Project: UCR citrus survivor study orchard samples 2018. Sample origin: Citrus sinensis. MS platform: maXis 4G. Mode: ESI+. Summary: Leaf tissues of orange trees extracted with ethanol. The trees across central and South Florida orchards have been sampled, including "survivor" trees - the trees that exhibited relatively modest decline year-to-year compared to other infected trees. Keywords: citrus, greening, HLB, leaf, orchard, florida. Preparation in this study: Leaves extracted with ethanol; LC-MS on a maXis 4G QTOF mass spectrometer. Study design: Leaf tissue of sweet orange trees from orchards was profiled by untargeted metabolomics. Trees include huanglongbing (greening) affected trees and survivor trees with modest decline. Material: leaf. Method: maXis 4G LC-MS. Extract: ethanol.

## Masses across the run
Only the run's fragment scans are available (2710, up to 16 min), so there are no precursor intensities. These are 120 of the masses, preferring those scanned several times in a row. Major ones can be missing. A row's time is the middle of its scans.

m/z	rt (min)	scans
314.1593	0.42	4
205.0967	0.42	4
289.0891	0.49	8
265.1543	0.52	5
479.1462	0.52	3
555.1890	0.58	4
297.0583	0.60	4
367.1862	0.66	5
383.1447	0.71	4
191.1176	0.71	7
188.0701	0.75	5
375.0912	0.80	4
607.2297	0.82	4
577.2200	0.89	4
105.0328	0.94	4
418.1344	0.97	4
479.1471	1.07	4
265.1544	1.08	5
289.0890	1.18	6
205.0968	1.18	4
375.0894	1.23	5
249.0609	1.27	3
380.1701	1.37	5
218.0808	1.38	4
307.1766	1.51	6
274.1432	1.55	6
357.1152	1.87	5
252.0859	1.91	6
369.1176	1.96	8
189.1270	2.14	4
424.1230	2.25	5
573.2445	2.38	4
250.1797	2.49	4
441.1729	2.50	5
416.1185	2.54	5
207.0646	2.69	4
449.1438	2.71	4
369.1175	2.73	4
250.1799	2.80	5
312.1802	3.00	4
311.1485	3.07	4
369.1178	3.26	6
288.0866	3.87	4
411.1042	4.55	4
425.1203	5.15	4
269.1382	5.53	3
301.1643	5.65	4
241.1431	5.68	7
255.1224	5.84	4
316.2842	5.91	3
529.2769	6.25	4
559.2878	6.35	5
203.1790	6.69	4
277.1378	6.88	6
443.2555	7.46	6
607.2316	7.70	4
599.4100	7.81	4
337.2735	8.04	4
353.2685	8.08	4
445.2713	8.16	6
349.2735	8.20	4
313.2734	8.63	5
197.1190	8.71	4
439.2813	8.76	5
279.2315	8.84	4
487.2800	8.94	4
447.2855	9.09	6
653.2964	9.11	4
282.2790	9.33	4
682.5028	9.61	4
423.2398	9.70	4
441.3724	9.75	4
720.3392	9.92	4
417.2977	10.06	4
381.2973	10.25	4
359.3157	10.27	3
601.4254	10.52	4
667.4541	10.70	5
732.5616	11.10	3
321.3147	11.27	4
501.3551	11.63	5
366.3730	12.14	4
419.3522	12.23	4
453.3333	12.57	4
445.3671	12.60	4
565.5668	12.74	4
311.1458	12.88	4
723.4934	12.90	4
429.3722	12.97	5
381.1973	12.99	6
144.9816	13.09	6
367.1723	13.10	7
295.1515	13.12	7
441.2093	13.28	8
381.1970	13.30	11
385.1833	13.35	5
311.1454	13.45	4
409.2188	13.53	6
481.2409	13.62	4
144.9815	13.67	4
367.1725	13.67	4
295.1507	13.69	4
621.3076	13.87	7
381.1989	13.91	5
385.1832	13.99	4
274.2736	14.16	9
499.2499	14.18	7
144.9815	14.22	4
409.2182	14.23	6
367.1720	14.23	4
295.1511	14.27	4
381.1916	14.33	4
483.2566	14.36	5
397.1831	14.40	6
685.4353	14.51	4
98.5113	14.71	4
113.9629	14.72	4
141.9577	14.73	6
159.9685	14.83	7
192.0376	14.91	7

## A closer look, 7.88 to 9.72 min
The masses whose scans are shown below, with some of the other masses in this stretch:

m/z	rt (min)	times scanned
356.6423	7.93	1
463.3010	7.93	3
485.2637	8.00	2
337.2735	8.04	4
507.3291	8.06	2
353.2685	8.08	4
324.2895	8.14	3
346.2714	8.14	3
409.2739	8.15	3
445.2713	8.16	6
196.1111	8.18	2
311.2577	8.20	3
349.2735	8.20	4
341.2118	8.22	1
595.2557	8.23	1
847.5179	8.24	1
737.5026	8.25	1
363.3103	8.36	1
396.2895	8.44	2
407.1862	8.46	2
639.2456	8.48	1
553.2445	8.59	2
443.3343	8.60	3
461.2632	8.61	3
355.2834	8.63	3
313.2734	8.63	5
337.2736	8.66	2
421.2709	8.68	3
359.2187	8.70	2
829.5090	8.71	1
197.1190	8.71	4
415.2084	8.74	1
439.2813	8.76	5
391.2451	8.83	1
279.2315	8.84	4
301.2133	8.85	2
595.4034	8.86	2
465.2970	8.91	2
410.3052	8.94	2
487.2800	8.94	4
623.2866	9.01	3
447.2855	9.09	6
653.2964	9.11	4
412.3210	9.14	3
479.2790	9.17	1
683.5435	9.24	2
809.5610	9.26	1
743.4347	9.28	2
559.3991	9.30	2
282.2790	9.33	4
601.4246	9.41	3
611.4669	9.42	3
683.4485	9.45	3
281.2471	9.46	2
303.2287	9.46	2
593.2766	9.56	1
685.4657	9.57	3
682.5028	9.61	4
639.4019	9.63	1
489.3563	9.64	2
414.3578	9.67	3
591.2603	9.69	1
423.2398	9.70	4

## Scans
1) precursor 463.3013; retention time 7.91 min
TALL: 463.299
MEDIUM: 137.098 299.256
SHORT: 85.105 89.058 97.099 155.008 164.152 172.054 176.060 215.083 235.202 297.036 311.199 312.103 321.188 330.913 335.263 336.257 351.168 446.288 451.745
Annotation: Tentative composition C25H44NaO6+. A better scan would help confirm this.

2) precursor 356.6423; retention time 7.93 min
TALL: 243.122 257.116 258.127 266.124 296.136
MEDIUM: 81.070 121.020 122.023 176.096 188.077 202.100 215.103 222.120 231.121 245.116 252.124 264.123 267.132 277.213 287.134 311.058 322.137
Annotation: Low-mass fragments fit 81.070 C6H9+. Formula: undetermined. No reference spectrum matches.

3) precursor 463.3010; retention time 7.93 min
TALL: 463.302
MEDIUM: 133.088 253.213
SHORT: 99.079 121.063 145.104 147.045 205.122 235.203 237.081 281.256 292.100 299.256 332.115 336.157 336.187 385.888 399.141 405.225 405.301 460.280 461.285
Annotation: Tentative composition C25H44NaO6+. A better scan would help confirm this.

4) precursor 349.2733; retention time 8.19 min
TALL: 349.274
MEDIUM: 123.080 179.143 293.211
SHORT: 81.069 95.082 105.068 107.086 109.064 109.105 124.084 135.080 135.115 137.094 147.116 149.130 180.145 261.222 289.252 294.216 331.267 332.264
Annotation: Likely formula C22H36O3 ([M+H]+, ion C22H37O3+). (p = 0.82).
Annotated peaks: 349.274: precursor; 293.211: C18H29O3+ (loss of C4H8); 289.252: C20H33O+ (loss of C2H4O2); 261.222: C18H29O+ (loss of C4H8O2); 179.143: C12H19O+ (loss of C10H18O2); 147.116: C11H15+; 135.115: C10H15+; 135.080: C9H11O+; 123.080: C8H11O+; 109.064: C7H9O+; 81.069: C6H9+

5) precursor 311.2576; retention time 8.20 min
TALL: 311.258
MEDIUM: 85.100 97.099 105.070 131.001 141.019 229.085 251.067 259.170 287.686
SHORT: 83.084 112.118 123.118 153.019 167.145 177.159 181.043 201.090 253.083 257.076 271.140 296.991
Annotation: Tentative composition C19H35O3+.

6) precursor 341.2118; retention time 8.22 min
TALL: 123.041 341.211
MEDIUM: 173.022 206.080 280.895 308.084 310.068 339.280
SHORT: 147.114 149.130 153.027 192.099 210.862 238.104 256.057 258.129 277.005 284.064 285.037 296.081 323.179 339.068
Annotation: Tentative composition C22H29O3+. A better scan would help confirm this.

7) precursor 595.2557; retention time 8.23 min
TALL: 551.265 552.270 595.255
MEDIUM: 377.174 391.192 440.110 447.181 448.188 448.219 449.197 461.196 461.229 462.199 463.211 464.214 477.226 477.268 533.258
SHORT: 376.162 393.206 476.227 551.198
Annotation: Mass differences fit CO2 to 551.265, C6H10O4 to 449.197. Formula: undetermined. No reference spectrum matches.

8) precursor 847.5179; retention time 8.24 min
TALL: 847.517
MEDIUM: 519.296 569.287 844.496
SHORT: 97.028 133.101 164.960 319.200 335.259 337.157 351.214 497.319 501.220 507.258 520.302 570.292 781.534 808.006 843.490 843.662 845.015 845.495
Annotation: Low-mass fragments fit 133.101 C10H13+. Formula: undetermined. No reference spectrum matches.

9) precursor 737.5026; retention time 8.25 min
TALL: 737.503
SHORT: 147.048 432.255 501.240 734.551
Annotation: Tentative composition C36H74NaO13+. This ion alone may not settle the call.

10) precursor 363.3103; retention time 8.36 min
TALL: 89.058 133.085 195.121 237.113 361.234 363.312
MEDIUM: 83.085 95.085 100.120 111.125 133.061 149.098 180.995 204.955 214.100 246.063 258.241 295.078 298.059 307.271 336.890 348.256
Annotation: Low-mass fragments fit 95.085 C7H11+, 89.058 C4H9O2+, 83.085 C6H11+. Formula: undetermined. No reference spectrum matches.

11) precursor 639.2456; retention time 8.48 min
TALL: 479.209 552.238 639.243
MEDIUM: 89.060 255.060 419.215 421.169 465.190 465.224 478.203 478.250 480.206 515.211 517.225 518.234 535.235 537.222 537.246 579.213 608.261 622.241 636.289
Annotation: Likely formula C35H34N4O8 ([M+H]+, ion C35H35N4O8+). A better scan would help confirm this. (p = 0.85).
Annotated peaks: 639.243: precursor; 622.241: C35H34N4O7+•; 579.213: C34H31N2O7+ (loss of CH4N2O); 552.238: C34H34NO6+ (loss of CHN3O2); 537.246: C32H33N4O4+ (loss of C3H2O4); 535.235: C34H33NO5+•; 480.206: C33H26N3O+; 478.250: C33H34O3+•; 421.169: C19H25N4O7+; 255.060: C10H11N2O6+

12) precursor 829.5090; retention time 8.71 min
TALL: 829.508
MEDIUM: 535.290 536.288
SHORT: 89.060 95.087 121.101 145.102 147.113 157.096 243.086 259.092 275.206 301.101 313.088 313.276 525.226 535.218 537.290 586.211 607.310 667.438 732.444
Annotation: Tentative composition C45H74NaO12+. A better scan would help confirm this. (p = 0.79).
Annotated peaks: 829.508: precursor; 607.310: C32H47O11+; 535.290: C29H43O9+; 535.218: C27H35O11+; 525.226: C24H38NaO11+; 313.088: C12H18NaO8+; 301.101: C24H13+; 259.092: C13H16NaO4+; 243.086: C11H15O6+; 121.101: C9H13+

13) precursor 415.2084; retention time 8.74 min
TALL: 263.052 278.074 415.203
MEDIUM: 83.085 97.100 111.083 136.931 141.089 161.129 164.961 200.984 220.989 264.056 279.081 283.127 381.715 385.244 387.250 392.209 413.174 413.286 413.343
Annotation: Tentative composition C22H32NaO6+. (p = 0.83).
Annotated peaks: 415.203: precursor; 279.081: C12H16NaO6+ (loss of C10H16); 278.074: C12H15NaO6+•; 263.052: C11H12NaO6+ (loss of C11H20); 83.085: C6H11+

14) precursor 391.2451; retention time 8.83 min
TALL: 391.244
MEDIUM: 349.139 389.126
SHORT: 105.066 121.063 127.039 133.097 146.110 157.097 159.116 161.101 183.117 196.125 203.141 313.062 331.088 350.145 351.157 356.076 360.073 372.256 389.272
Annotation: Low-mass fragments fit 159.116 C12H15+, 127.039 C6H7O3+. Formula: undetermined. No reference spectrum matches.

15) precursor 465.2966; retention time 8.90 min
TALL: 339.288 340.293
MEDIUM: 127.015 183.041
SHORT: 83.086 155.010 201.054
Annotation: Likely formula C23H45O7P ([M+H]+, ion C23H46O7P+). (p = 0.99).
Structure candidates for C23H45O7P [M+H]+, most likely first: CCCCCCCCC=CCCCCCCCC(=O)OCC(O)COP(=O)(O)OCC 0.48; CCCCCCCCC=CCCCCCCCC(=O)OCC(O)COP(=O)(OC)OC 0.19; other 0.33
Annotated peaks: 339.288: C21H39O3+ (loss of C2H7O4P); 183.041: C5H12O5P+; 155.010: C3H8O5P+; 127.015: C2H8O4P+; 83.086: C6H11+

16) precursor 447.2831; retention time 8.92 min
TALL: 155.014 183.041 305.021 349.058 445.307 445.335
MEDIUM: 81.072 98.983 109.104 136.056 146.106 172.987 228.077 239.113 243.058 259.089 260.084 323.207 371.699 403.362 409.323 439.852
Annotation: Tentative composition C25H39N2O5+. A better scan would help confirm this.

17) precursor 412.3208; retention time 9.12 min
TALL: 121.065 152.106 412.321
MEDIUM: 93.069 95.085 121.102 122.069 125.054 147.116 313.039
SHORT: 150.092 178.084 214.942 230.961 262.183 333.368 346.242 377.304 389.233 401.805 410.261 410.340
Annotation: Composition C27H42NO2+; not identified further. (p = 1.00).
Annotated peaks: 412.321: precursor; 152.106: C9H14NO+; 147.116: C11H15+; 121.065: C8H9O+; 95.085: C7H11+; 93.069: C7H9+

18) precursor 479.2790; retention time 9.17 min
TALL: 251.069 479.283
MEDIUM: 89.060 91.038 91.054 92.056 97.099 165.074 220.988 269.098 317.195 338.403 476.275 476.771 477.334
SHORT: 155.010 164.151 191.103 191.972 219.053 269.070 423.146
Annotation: Low-mass fragments fit 91.054 C7H7+, 89.060 C4H9O2+. Formula: undetermined. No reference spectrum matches.

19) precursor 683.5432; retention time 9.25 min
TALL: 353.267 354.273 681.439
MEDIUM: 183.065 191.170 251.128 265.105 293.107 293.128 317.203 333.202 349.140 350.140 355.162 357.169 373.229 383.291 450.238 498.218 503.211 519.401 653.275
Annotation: Composition C38H76NaO8+; not identified further. A better scan would help confirm this.

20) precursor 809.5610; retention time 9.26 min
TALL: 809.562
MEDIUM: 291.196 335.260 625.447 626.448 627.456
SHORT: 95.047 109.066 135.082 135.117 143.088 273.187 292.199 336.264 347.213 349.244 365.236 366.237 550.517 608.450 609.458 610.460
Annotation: Low-mass fragments fit 135.117 C10H15+. Formula: undetermined. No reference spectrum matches.

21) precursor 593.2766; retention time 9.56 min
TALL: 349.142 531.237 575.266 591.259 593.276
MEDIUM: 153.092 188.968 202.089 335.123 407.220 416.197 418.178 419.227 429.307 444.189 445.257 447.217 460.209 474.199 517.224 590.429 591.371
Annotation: Mass differences fit H2O to 575.266, C6H10O4 to 447.217. Formula: undetermined. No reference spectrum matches.

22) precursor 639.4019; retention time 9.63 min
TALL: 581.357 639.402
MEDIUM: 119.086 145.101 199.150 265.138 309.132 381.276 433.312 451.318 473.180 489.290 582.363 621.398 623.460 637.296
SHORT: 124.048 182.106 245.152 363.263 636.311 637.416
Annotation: Tentative composition C40H56NaO5+. This ion alone may not settle the call.

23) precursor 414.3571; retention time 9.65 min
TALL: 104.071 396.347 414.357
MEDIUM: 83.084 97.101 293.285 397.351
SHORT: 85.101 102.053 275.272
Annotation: Composition C24H48NO4+; not identified further. (p = 1.00).
Annotated peaks: 414.357: precursor; 396.347: C24H46NO3+ (loss of H2O); 104.071: C4H10NO2+; 97.101: C7H13+; 85.101: C6H13+; 83.084: C6H11+

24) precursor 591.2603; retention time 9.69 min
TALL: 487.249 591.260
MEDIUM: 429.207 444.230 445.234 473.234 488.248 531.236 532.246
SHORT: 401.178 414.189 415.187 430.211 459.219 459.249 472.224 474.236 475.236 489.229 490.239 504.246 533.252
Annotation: Mass differences fit C2H4O2 to 531.236, C5H8O4 to 459.219, C6H10O5 to 429.207. Formula: undetermined. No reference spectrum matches.

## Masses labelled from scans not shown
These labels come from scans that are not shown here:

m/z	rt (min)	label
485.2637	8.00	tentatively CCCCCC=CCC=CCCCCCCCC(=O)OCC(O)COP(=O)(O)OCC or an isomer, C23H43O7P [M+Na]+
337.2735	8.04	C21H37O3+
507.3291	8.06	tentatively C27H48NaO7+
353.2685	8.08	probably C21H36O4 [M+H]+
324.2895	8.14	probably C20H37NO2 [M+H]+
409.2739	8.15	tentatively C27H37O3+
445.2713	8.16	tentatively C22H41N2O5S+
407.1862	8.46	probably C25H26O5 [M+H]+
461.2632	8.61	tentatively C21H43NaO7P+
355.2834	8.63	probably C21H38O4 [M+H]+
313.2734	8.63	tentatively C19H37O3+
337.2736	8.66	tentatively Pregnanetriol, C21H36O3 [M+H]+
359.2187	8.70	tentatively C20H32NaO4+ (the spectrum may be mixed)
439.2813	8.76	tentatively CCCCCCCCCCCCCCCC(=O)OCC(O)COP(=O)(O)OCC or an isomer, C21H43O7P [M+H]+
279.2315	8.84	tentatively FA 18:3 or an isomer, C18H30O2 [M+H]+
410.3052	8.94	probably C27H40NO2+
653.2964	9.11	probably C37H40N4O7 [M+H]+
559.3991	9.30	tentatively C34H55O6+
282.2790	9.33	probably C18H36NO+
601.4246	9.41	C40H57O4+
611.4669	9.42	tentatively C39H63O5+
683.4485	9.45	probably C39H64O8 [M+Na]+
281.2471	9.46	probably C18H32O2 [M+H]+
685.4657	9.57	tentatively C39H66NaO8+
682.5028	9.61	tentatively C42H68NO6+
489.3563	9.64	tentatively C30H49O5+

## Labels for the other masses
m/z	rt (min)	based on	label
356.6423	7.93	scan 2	no label
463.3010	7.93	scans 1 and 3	tentatively C25H44NaO6+
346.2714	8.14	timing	probably [M+Na]+ of the molecule that gives 324.2895 (C20H37NO2)
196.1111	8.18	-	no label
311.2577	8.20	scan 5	tentatively C19H35O3+
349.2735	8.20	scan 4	probably C22H36O3 [M+H]+
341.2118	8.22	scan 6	tentatively C22H29O3+
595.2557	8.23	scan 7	no label
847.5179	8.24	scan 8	no label
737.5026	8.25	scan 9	tentatively C36H74NaO13+
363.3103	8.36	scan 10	no label
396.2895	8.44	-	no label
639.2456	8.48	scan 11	probably C35H34N4O8 [M+H]+
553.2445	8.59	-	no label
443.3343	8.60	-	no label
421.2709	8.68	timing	probably [M+H-H2O]+ of the molecule that gives 439.2813 (tentatively CCCCCCCCCCCCCCCC(=O)OCC(O)COP(=O)(O)OCC or an isomer)
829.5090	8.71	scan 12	tentatively C45H74NaO12+
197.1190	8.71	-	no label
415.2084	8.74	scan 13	tentatively C22H32NaO6+
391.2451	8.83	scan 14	no label
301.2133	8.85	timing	probably [M+Na]+ of the molecule that gives 279.2315 (tentatively FA 18:3 or an isomer)
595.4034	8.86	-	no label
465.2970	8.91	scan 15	probably C23H45O7P [M+H]+
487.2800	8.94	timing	probably [M+Na]+ of the molecule that gives 465.2970 (C23H45O7P)
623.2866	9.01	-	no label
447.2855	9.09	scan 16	tentatively C25H39N2O5+
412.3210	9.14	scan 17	C27H42NO2+
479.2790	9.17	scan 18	no label
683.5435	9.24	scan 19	probably C38H76NaO8+
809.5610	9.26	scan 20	no label
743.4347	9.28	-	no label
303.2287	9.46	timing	probably [M+Na]+ of the molecule that gives 281.2471 (C18H32O2)
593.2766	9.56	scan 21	no label
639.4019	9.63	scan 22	tentatively C40H56NaO5+
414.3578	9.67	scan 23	C24H48NO4+
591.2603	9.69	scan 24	no label
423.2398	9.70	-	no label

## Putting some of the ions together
- At 8.14 min, 2 masses probably come from one molecule, C20H37NO2: 324.2895 [M+H]+ and 346.2714 [M+Na]+.
- At 8.76 min, 2 masses probably come from one molecule, tentatively CCCCCCCCCCCCCCCC(=O)OCC(O)COP(=O)(O)OCC or an isomer (C21H43O7P): 439.2813 [M+H]+ and 421.2709 [M+H-H2O]+.
- At 8.84 min, 2 masses probably come from one molecule, tentatively FA 18:3 or an isomer (C18H30O2): 279.2315 [M+H]+ and 301.2133 [M+Na]+.
- At 8.91 min, 2 masses probably come from one molecule, C23H45O7P: 465.2970 [M+H]+ and 487.2800 [M+Na]+.
- At 9.46 min, 2 masses probably come from one molecule, C18H32O2: 281.2471 [M+H]+ and 303.2287 [M+Na]+.